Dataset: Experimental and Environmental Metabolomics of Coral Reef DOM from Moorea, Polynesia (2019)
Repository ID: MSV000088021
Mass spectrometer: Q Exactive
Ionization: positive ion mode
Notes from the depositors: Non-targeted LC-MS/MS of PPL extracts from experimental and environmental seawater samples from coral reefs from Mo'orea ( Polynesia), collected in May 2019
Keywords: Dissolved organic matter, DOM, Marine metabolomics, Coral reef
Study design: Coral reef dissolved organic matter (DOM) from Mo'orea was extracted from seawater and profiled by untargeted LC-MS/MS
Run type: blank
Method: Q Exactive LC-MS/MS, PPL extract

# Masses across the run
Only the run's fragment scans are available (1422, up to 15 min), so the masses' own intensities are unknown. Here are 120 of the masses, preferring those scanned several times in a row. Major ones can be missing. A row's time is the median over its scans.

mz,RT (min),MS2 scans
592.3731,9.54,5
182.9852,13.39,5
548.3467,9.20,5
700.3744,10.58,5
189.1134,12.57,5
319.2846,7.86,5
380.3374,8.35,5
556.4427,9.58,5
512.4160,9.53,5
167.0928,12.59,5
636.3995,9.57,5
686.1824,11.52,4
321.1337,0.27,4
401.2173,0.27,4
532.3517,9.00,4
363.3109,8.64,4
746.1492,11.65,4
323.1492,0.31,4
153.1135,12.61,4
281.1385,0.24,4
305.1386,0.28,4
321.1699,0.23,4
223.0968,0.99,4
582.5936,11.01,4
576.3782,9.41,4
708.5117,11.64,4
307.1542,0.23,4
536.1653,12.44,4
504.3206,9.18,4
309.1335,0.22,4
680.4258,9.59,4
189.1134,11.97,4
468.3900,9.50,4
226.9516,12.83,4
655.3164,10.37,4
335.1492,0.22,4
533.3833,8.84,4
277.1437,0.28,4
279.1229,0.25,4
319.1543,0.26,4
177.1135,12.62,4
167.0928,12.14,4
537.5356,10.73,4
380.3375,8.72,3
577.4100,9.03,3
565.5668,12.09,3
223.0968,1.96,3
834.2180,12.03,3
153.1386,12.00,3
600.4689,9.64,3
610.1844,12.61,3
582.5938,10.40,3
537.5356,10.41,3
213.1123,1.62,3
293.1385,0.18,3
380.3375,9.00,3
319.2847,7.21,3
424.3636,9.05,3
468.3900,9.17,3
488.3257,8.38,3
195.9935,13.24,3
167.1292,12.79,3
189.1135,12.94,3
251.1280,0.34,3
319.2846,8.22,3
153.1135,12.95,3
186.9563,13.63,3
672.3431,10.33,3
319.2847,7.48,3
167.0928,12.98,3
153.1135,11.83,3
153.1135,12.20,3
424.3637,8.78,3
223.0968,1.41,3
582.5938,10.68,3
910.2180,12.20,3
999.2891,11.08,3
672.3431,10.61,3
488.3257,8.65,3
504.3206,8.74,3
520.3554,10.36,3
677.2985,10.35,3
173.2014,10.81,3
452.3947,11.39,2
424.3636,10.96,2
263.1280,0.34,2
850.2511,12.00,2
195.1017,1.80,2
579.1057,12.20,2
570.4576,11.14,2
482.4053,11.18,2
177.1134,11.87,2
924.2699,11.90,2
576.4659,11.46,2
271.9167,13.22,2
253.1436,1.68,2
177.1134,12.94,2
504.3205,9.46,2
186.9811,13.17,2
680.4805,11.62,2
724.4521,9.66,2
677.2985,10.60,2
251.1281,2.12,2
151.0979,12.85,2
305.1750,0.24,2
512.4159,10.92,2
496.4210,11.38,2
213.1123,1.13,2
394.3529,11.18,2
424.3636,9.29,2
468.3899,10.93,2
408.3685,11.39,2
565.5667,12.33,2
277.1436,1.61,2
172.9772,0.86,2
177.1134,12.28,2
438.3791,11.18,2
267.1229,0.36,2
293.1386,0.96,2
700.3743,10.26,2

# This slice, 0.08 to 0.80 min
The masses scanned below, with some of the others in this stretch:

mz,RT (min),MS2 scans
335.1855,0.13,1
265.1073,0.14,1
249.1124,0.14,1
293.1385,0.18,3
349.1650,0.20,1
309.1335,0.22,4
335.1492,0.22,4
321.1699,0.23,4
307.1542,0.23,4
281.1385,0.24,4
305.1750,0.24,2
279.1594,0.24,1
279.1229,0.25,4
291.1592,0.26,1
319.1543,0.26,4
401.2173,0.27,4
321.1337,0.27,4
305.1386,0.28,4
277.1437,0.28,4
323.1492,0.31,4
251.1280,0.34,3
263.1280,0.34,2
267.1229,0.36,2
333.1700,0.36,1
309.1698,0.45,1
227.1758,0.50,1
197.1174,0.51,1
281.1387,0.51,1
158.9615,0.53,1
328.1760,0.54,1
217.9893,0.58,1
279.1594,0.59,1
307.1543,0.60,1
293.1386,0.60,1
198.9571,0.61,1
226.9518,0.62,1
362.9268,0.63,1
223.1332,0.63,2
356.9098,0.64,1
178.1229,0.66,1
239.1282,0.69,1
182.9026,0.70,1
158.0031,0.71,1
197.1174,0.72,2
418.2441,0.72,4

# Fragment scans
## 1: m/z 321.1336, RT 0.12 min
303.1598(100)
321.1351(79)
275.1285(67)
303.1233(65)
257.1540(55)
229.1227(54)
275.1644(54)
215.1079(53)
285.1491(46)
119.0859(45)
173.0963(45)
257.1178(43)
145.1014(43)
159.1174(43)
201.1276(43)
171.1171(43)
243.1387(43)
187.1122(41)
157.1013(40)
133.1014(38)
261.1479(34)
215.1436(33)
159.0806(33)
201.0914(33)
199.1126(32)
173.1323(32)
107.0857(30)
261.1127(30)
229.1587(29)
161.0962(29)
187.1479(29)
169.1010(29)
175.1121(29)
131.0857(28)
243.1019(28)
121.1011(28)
C17H21O6+; most likely C17H20O6 as [M+H]+. No structure assigned.
Peak assignments: 107.0857 = C8H11+; 119.0859 = C9H11+; 121.1011 = C9H13+; 131.0857 = C10H11+; 133.1014 = C10H13+; 145.1014 = C11H13+; 157.1013 = C12H13+; 159.0806 = C11H11O+; 159.1174 = C12H15+; 161.0962 = C11H13O+; 169.1010 = C13H13+; 171.1171 = C13H15+; 173.0963 = C12H13O+; 173.1323 = C13H17+; 175.1121 = C12H15O+; 187.1122 = C13H15O+; 187.1479 = C14H19+; 199.1126 = C14H15O+; 201.0914 = C13H13O2+; 201.1276 = C14H17O+; 215.1079 = C14H15O2+; 215.1436 = C15H19O+; 229.1227 = C15H17O2+ (C2H4O4 lost); 243.1019 = C15H15O3+ (C2H6O3 lost); 243.1387 = C16H19O2+ (CH2O4 lost); 257.1178 = C16H17O3+ (CH2O2 + H2O lost); 261.1127 = C15H17O4+ (C2H4O2 lost); 275.1285 = C16H19O4+ (CH2O2 lost); 303.1233 = C17H19O5+ (H2O lost); 321.1351 = C17H21O6+ precursor

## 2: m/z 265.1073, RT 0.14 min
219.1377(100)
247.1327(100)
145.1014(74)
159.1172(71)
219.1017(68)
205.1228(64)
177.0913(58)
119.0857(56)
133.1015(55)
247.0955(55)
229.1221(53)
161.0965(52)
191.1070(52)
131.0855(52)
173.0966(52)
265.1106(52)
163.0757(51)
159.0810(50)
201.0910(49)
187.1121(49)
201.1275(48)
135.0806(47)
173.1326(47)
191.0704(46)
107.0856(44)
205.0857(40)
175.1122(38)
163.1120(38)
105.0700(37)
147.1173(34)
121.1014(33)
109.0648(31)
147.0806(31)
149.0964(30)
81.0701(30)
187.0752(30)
Best ion formula, uncertain: C14H17O5+.
Peak assignments: 81.0701 = C6H9+; 105.0700 = C8H9+; 107.0856 = C8H11+; 109.0648 = C7H9O+; 119.0857 = C9H11+; 121.1014 = C9H13+; 131.0855 = C10H11+; 133.1015 = C10H13+; 135.0806 = C9H11O+; 145.1014 = C11H13+; 147.0806 = C10H11O+; 147.1173 = C11H15+; 149.0964 = C10H13O+; 159.0810 = C11H11O+; 159.1172 = C12H15+; 161.0965 = C11H13O+; 163.0757 = C10H11O2+; 163.1120 = C11H15O+; 173.0966 = C12H13O+ (C2H4O4 lost); 175.1122 = C12H15O+ (C2H2O4 lost); 177.0913 = C11H13O2+ (C3H4O3 lost); 187.0752 = C12H11O2+ (C2H6O3 lost); 187.1121 = C13H15O+ (CH2O4 lost); 191.0704 = C11H11O3+ (C3H6O2 lost); 191.1070 = C12H15O2+ (C2H2O3 lost); 201.0910 = C13H13O2+ (CH2O2 + H2O lost); 205.0857 = C12H13O3+ (C2H4O2 lost); 219.1017 = C13H15O3+ (CH2O2 lost)

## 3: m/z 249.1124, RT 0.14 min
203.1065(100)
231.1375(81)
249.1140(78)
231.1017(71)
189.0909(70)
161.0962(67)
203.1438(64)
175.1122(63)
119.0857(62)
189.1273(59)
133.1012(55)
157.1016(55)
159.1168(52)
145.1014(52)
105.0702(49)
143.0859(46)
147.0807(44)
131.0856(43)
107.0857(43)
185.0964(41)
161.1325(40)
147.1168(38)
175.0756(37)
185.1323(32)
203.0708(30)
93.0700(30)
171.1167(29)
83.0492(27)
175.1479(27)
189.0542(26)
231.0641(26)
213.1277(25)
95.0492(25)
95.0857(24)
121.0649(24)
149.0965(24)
Neutral losses: H2O to 231.1017, CH2O2 to 203.1065, C2H4O2 to 189.0909, C2H2O3 to 175.1122. Low-mass fragments fit 171.1167 C13H15+, 161.1325 C12H17+, 159.1168 C12H15+, 157.1016 C12H13+, 149.0965 C10H13O+, 147.1168 C11H15+, 145.1014 C11H13+, 143.0859 C11H11+, 133.1012 C10H13+, 131.0856 C10H11+, 121.0649 C8H9O+, 119.0857 C9H11+, 107.0857 C8H11+, 105.0702 C8H9+, 95.0857 C7H11+, 95.0492 C6H7O+, 93.0700 C7H9+, 83.0492 C5H7O+. Formula: undetermined. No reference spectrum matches.

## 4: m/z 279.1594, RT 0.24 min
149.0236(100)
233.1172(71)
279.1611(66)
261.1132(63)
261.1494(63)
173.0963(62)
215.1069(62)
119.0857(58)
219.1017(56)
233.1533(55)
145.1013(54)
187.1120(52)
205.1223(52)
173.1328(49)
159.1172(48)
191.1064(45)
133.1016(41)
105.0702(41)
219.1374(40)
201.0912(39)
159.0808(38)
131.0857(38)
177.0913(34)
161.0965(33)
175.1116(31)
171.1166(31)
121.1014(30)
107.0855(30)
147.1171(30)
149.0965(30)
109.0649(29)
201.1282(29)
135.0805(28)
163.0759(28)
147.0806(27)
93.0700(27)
Neutral losses: H2O to 261.1494, CH2O2 to 233.1533, C2H6O to 233.1172, C6H10O4 to 133.1016. Low-mass fragments fit 173.1328 C13H17+, 171.1166 C13H15+, 159.1172 C12H15+, 149.0965 C10H13O+, 147.1171 C11H15+, 145.1013 C11H13+, 135.0805 C9H11O+, 133.1016 C10H13+, 131.0857 C10H11+, 121.1014 C9H13+, 119.0857 C9H11+, 109.0649 C7H9O+, 107.0855 C8H11+, 105.0702 C8H9+, 93.0700 C7H9+. Formula: undetermined. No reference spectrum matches.

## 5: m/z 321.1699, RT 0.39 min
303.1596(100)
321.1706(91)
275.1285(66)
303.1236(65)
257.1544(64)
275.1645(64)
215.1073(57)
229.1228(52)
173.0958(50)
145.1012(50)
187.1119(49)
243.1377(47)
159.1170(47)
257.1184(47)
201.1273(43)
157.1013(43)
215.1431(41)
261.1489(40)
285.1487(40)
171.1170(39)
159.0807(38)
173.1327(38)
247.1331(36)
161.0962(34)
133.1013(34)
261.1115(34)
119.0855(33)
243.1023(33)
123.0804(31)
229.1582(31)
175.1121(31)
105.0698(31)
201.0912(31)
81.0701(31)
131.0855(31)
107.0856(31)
C18H25O5+; most likely C18H24O5 as [M+H]+. No structure assigned.
Peak assignments: 81.0701 = C6H9+; 105.0698 = C8H9+; 107.0856 = C8H11+; 119.0855 = C9H11+; 123.0804 = C8H11O+; 131.0855 = C10H11+; 133.1013 = C10H13+; 145.1012 = C11H13+; 157.1013 = C12H13+; 159.0807 = C11H11O+; 159.1170 = C12H15+; 161.0962 = C11H13O+; 171.1170 = C13H15+; 173.0958 = C12H13O+; 173.1327 = C13H17+; 175.1121 = C12H15O+; 187.1119 = C13H15O+; 201.0912 = C13H13O2+; 201.1273 = C14H17O+; 215.1073 = C14H15O2+; 215.1431 = C15H19O+; 229.1228 = C15H17O2+ (C3H8O3 lost); 229.1582 = C16H21O+ (C2H4O4 lost); 243.1023 = C15H15O3+; 243.1377 = C16H19O2+ (C2H6O3 lost); 247.1331 = C15H19O3+ (C3H6O2 lost); 257.1184 = C16H17O3+; 257.1544 = C17H21O2+ (CH2O2 + H2O lost); 261.1115 = C15H17O4+ (C3H8O lost); 261.1489 = C16H21O3+ (C2H4O2 lost); 275.1285 = C16H19O4+ (C2H6O lost); 275.1645 = C17H23O3+ (CH2O2 lost); 285.1487 = C18H21O3+ (2 H2O lost); 303.1596 = C18H23O4+ (H2O lost); 321.1706 = C18H25O5+ precursor

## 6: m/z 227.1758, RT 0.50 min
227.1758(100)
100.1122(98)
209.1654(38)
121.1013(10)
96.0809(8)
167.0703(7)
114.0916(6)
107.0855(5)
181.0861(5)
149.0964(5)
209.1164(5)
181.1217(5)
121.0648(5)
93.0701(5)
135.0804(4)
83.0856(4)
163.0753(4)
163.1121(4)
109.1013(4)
The ion is C12H23N2O2+.
Peak assignments: 83.0856 = C6H11+; 93.0701 = C7H9+; 96.0809 = C6H10N+; 100.1122 = C6H14N+; 107.0855 = C8H11+; 109.1013 = C8H13+; 114.0916 = C6H12NO+; 121.0648 = C8H9O+; 121.1013 = C9H13+; 135.0804 = C9H11O+; 149.0964 = C10H13O+; 163.1121 = C11H15O+; 181.1217 = C11H17O2+ (CH6N2 lost); 209.1654 = C12H21N2O+ (H2O lost); 227.1758 = C12H23N2O2+ precursor

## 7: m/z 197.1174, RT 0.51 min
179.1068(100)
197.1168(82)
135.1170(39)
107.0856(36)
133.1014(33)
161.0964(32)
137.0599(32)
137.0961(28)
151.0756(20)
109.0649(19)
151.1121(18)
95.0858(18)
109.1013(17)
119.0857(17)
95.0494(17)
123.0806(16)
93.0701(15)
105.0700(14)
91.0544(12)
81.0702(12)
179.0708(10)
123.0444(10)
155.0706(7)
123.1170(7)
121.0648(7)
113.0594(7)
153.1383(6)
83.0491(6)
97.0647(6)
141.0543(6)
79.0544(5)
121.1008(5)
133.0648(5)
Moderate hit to Loliolide, CC1(C)CC(O)CC2(C)OC(=O)C=C12; C11H16O3 as [M+H]+. The formula is firmer than the structure. Class: Organoheterocyclic compounds / Benzofurans.
Peak assignments: 79.0544 = C6H7+; 81.0702 = C6H9+; 83.0491 = C5H7O+; 91.0544 = C7H7+; 93.0701 = C7H9+; 95.0494 = C6H7O+; 95.0858 = C7H11+; 105.0700 = C8H9+ (C3H8O3 lost); 107.0856 = C8H11+ (C3H6O3 lost); 109.0649 = C7H9O+ (C4H8O2 lost); 109.1013 = C8H13+ (C3H4O3 lost); 113.0594 = C6H9O2+ (C5H8O lost); 119.0857 = C9H11+ (C2H6O3 lost); 121.0648 = C8H9O+ (C3H8O2 lost); 123.0444 = C7H7O2+ (C4H10O lost); 123.0806 = C8H11O+ (C3H6O2 lost); 123.1170 = C9H15+ (C2H2O3 lost); 133.1014 = C10H13+ (CH2O2 + H2O lost); 135.1170 = C10H15+ (CH2O3 lost); 137.0599 = C8H9O2+ (C3H8O lost); 137.0961 = C9H13O+ (C2H4O2 lost); 151.0756 = C9H11O2+ (C2H6O lost); 151.1121 = C10H15O+ (CH2O2 lost); 161.0964 = C11H13O+ (2 H2O lost); 179.1068 = C11H15O2+ (H2O lost); 197.1168 = C11H17O3+ precursor

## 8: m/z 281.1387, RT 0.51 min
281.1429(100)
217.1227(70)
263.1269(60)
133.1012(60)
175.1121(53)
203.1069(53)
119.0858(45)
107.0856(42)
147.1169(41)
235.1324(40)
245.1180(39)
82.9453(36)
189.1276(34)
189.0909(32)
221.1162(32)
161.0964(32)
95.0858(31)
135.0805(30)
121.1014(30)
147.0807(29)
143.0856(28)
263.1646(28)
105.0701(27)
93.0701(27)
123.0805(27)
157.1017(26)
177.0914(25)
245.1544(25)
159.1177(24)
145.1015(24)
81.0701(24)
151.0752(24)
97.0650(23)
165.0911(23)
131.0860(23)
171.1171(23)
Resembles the [M+H-H2O]+ spectrum of artemisinin (CC1CCC2C(C)C(=O)OC3OC4(C)CCC1C32OO4, m/z 265.1434); the precursor differs by +O. That gives C15H21O5+. The formula is firmer than the structure.
Peak assignments: 81.0701 = C6H9+; 93.0701 = C7H9+; 95.0858 = C7H11+; 97.0650 = C6H9O+; 105.0701 = C8H9+; 107.0856 = C8H11+; 119.0858 = C9H11+; 121.1014 = C9H13+; 123.0805 = C8H11O+; 131.0860 = C10H11+; 133.1012 = C10H13+; 135.0805 = C9H11O+; 143.0856 = C11H11+; 145.1015 = C11H13+; 147.0807 = C10H11O+; 151.0752 = C9H11O2+; 159.1177 = C12H15+; 161.0964 = C11H13O+; 165.0911 = C10H13O2+; 175.1121 = C12H15O+; 177.0914 = C11H13O2+; 189.0909 = C12H13O2+ (C3H8O3 lost); 189.1276 = C13H17O+ (C2H4O4 lost); 203.1069 = C13H15O2+ (C2H6O3 lost); 217.1227 = C14H17O2+ (CH2O2 + H2O lost); 235.1324 = C14H19O3+ (CH2O2 lost); 245.1180 = C15H17O3+ (2 H2O lost)

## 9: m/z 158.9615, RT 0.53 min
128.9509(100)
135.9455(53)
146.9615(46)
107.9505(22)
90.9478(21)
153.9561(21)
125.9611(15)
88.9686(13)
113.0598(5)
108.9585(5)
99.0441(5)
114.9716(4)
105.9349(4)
Reads as salt cluster ion.

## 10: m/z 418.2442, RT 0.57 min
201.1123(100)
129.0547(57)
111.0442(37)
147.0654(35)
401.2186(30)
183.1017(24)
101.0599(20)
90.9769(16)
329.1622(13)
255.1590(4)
Tentative: (AA-BD)2 cylic (C20H32O8, [M+NH4]+), O=C1CCCCC(=O)OCCCCOC(=O)CCCCC(=O)OCCCCO1, or a close isomer.
Peak assignments: 101.0599 = C5H9O2+; 111.0442 = C6H7O2+; 129.0547 = C6H9O3+; 147.0654 = C6H11O4+; 183.1017 = C10H15O3+; 201.1123 = C10H17O4+; 255.1590 = C14H23O4+; 401.2186 = C20H33O8+ (NH3 lost)

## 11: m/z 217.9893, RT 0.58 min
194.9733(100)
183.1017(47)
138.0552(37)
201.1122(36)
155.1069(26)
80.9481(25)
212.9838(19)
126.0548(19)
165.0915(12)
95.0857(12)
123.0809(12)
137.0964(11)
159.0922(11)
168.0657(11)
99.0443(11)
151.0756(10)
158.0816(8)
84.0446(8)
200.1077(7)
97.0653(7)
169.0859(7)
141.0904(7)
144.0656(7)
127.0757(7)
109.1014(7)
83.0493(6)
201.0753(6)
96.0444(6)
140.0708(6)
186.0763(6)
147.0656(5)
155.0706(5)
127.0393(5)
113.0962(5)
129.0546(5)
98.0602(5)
Reads as inorganic or metal-containing ion. A better scan would help confirm this.

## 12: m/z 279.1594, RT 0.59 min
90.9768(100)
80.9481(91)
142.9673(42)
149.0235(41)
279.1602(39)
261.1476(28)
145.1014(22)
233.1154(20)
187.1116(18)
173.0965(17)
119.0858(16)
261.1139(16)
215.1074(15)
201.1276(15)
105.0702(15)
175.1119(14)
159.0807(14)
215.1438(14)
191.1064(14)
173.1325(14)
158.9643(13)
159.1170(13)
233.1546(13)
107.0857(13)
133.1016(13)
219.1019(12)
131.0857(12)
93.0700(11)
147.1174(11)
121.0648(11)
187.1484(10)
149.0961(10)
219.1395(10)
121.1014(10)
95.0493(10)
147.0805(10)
The ion is C16H23O4+.
Peak assignments: 93.0700 = C7H9+; 95.0493 = C6H7O+; 105.0702 = C8H9+; 107.0857 = C8H11+; 119.0858 = C9H11+; 121.0648 = C8H9O+; 121.1014 = C9H13+; 131.0857 = C10H11+; 133.1016 = C10H13+; 145.1014 = C11H13+; 147.0805 = C10H11O+; 147.1174 = C11H15+; 149.0235 = C8H5O3+; 149.0961 = C10H13O+; 159.0807 = C11H11O+; 159.1170 = C12H15+; 173.0965 = C12H13O+; 173.1325 = C13H17+; 175.1119 = C12H15O+; 187.1116 = C13H15O+ (C3H8O3 lost); 187.1484 = C14H19+ (C2H4O4 lost); 191.1064 = C12H15O2+ (C4H8O2 lost); 201.1276 = C14H17O+ (C2H6O3 lost); 215.1074 = C14H15O2+; 215.1438 = C15H19O+ (CH2O2 + H2O lost); 219.1019 = C13H15O3+ (C3H8O lost); 233.1546 = C15H21O2+ (CH2O2 lost); 261.1476 = C16H21O3+ (H2O lost); 279.1602 = C16H23O4+ precursor

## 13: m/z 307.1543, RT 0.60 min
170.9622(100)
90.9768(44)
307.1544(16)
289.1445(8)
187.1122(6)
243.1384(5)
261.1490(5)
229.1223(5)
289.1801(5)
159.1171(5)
C17H23O5+; most likely C17H22O5 as [M+H]+. No structure assigned. Much of the strong signal is not assigned to this ion.

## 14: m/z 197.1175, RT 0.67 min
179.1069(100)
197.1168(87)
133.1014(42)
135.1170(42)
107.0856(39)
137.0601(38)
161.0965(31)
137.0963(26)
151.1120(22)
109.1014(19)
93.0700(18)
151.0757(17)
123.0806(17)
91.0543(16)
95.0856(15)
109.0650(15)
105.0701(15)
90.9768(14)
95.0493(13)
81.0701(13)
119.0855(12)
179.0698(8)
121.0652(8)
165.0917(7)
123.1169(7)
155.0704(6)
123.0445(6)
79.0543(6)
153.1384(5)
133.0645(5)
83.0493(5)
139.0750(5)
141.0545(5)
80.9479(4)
Level 3: C11H16O3 | [M+H]+ | Loliolide or isomer | CC1(C)CC(O)CC2(C)OC(=O)C=C12.
Peak assignments: 79.0543 = C6H7+; 81.0701 = C6H9+; 83.0493 = C5H7O+; 91.0543 = C7H7+; 93.0700 = C7H9+; 95.0493 = C6H7O+; 95.0856 = C7H11+; 105.0701 = C8H9+ (C3H8O3 lost); 107.0856 = C8H11+ (C3H6O3 lost); 109.0650 = C7H9O+ (C4H8O2 lost); 109.1014 = C8H13+ (C3H4O3 lost); 119.0855 = C9H11+ (C2H6O3 lost); 121.0652 = C8H9O+ (C3H8O2 lost); 123.0445 = C7H7O2+ (C4H10O lost); 123.0806 = C8H11O+ (C3H6O2 lost); 123.1169 = C9H15+ (C2H2O3 lost); 133.1014 = C10H13+ (CH2O2 + H2O lost); 135.1170 = C10H15+ (CH2O3 lost); 137.0601 = C8H9O2+ (C3H8O lost); 137.0963 = C9H13O+ (C2H4O2 lost); 151.0757 = C9H11O2+ (C2H6O lost); 151.1120 = C10H15O+ (CH2O2 lost); 161.0965 = C11H13O+ (2 H2O lost); 179.1069 = C11H15O2+ (H2O lost); 197.1168 = C11H17O3+ precursor

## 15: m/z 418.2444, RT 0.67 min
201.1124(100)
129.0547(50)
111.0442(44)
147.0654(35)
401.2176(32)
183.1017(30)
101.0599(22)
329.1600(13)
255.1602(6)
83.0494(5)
Tentative: (AA-BD)2 cylic (C20H32O8, [M+NH4]+), O=C1CCCCC(=O)OCCCCOC(=O)CCCCC(=O)OCCCCO1, or a close isomer.
Peak assignments: 83.0494 = C5H7O+; 101.0599 = C5H9O2+; 111.0442 = C6H7O2+; 129.0547 = C6H9O3+; 147.0654 = C6H11O4+; 183.1017 = C10H15O3+; 201.1124 = C10H17O4+; 255.1602 = C14H23O4+; 401.2176 = C20H33O8+ (NH3 lost)

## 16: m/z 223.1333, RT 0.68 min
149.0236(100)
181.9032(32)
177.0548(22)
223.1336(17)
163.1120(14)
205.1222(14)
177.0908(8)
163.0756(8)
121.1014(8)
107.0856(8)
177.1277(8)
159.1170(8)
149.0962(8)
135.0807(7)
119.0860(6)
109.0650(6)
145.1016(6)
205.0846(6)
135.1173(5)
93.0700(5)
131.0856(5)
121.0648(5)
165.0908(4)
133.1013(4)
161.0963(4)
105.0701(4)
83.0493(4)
C13H19O3+; most likely C13H18O3 as [M+H]+. No structure assigned. Much of the strong signal is not assigned to this ion.

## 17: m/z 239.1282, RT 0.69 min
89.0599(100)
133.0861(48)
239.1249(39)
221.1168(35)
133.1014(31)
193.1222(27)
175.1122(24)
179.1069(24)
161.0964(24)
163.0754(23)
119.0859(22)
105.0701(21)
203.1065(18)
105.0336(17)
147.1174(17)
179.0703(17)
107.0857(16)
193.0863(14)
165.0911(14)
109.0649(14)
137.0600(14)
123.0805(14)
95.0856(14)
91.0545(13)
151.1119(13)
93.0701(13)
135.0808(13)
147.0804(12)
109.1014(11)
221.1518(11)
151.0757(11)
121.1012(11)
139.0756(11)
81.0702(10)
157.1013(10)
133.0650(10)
C13H19O4+; most likely C13H18O4 as [M+H]+. No structure assigned.
Peak assignments: 81.0702 = C6H9+; 89.0599 = C4H9O2+; 91.0545 = C7H7+; 93.0701 = C7H9+; 95.0856 = C7H11+; 105.0336 = C7H5O+; 105.0701 = C8H9+; 107.0857 = C8H11+; 109.0649 = C7H9O+; 109.1014 = C8H13+; 119.0859 = C9H11+; 121.1012 = C9H13+; 123.0805 = C8H11O+; 133.0650 = C9H9O+; 133.0861 = C6H13O3+; 133.1014 = C10H13+; 135.0808 = C9H11O+; 137.0600 = C8H9O2+; 139.0756 = C8H11O2+; 147.0804 = C10H11O+ (C3H8O3 lost); 147.1174 = C11H15+ (C2H4O4 lost); 151.0757 = C9H11O2+ (C4H8O2 lost); 151.1119 = C10H15O+ (C3H4O3 lost); 157.1013 = C12H13+; 161.0964 = C11H13O+ (C2H6O3 lost); 163.0754 = C10H11O2+ (C3H8O2 lost); 165.0911 = C10H13O2+ (C3H6O2 lost); 175.1122 = C12H15O+ (CH2O2 + H2O lost); 179.0703 = C10H11O3+ (C3H8O lost); 179.1069 = C11H15O2+ (C2H4O2 lost); 193.0863 = C11H13O3+ (C2H6O lost); 193.1222 = C12H17O2+ (CH2O2 lost); 203.1065 = C13H15O2+ (2 H2O lost); 221.1168 = C13H17O3+ (H2O lost)

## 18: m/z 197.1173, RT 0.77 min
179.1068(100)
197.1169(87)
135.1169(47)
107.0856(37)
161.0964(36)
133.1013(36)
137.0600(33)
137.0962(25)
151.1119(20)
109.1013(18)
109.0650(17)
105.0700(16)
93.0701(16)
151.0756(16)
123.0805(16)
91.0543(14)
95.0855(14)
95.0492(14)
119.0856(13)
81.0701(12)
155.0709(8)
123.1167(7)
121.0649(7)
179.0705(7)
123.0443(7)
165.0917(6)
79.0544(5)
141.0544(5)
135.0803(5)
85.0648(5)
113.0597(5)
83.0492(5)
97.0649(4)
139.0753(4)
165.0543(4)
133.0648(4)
Level 3: C11H16O3 | [M+H]+ | Loliolide or isomer | CC1(C)CC(O)CC2(C)OC(=O)C=C12. Compound class: Organoheterocyclic compounds > Benzofurans.
Peak assignments: 79.0544 = C6H7+; 81.0701 = C6H9+; 83.0492 = C5H7O+; 91.0543 = C7H7+; 93.0701 = C7H9+; 95.0492 = C6H7O+; 95.0855 = C7H11+; 105.0700 = C8H9+ (C3H8O3 lost); 107.0856 = C8H11+ (C3H6O3 lost); 109.0650 = C7H9O+ (C4H8O2 lost); 109.1013 = C8H13+ (C3H4O3 lost); 113.0597 = C6H9O2+ (C5H8O lost); 119.0856 = C9H11+ (C2H6O3 lost); 121.0649 = C8H9O+ (C3H8O2 lost); 123.0443 = C7H7O2+ (C4H10O lost); 123.0805 = C8H11O+ (C3H6O2 lost); 123.1167 = C9H15+ (C2H2O3 lost); 133.1013 = C10H13+ (CH2O2 + H2O lost); 135.0803 = C9H11O+ (C2H6O2 lost); 135.1169 = C10H15+ (CH2O3 lost); 137.0600 = C8H9O2+ (C3H8O lost); 137.0962 = C9H13O+ (C2H4O2 lost); 151.0756 = C9H11O2+ (C2H6O lost); 151.1119 = C10H15O+ (CH2O2 lost); 161.0964 = C11H13O+ (2 H2O lost); 179.1068 = C11H15O2+ (H2O lost); 197.1169 = C11H17O3+ precursor

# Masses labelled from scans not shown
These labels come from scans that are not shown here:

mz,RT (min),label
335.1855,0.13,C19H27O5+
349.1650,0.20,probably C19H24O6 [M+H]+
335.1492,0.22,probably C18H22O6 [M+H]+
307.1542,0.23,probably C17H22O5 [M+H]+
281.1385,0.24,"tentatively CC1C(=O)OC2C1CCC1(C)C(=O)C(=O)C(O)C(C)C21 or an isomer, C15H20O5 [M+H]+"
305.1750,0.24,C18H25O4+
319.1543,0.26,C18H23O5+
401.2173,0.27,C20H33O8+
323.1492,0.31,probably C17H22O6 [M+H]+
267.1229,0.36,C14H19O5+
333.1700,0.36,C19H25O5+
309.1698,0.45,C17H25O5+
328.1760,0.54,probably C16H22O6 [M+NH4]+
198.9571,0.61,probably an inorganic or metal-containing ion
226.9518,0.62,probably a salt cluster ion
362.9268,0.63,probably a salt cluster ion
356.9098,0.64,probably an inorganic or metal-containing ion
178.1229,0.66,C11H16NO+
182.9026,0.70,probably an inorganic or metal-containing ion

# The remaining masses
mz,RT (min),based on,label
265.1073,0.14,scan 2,tentatively C14H17O5+
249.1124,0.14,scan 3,no label
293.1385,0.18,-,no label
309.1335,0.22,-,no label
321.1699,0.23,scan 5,probably C18H24O5 [M+H]+
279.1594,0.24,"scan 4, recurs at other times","no label (perhaps background, or a peak's tail)"
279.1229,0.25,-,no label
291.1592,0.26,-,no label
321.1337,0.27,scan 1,probably C17H20O6 [M+H]+
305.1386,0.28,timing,probably [M+H-H2O]+ of the molecule that gives 323.1492 (C17H22O6)
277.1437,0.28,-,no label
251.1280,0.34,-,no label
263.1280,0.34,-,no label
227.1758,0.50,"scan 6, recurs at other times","C12H23N2O2+ (perhaps background, or a peak's tail)"
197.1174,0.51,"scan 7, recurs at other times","tentatively Loliolide or an isomer, C11H16O3 [M+H]+ (perhaps background, or a peak's tail)"
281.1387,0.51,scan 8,C15H21O5+
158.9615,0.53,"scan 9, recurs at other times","probably a salt cluster ion (perhaps background, or a peak's tail)"
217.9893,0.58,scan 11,probably an inorganic or metal-containing ion
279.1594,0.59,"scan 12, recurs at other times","C16H23O4+ (perhaps background, or a peak's tail)"
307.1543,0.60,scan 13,probably C17H22O5 [M+H]+ (the spectrum may be mixed)
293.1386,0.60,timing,probably [M+H-H2O]+ of the molecule that gives 328.1760 (C16H22O6)
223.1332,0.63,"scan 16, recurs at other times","probably C13H18O3 [M+H]+ (the spectrum may be mixed) (perhaps background, or a peak's tail)"
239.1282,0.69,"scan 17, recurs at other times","probably C13H18O4 [M+H]+ (perhaps background, or a peak's tail)"
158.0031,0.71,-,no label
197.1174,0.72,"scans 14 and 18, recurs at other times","tentatively Loliolide or an isomer, C11H16O3 [M+H]+ (perhaps background, or a peak's tail)"
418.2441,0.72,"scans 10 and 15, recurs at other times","tentatively (AA-BD)2 cylic or an isomer, C20H32O8 [M+NH4]+, usually a lab contaminant (perhaps background, or a peak's tail)"

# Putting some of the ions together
- At 0.31 min, 2 masses probably come from one molecule, C17H22O6: 323.1492 [M+H]+ and 305.1386 [M+H-H2O]+.
- At 0.54 min, 2 masses probably come from one molecule, C16H22O6: 328.1760 [M+NH4]+ and 293.1386 [M+H-H2O]+.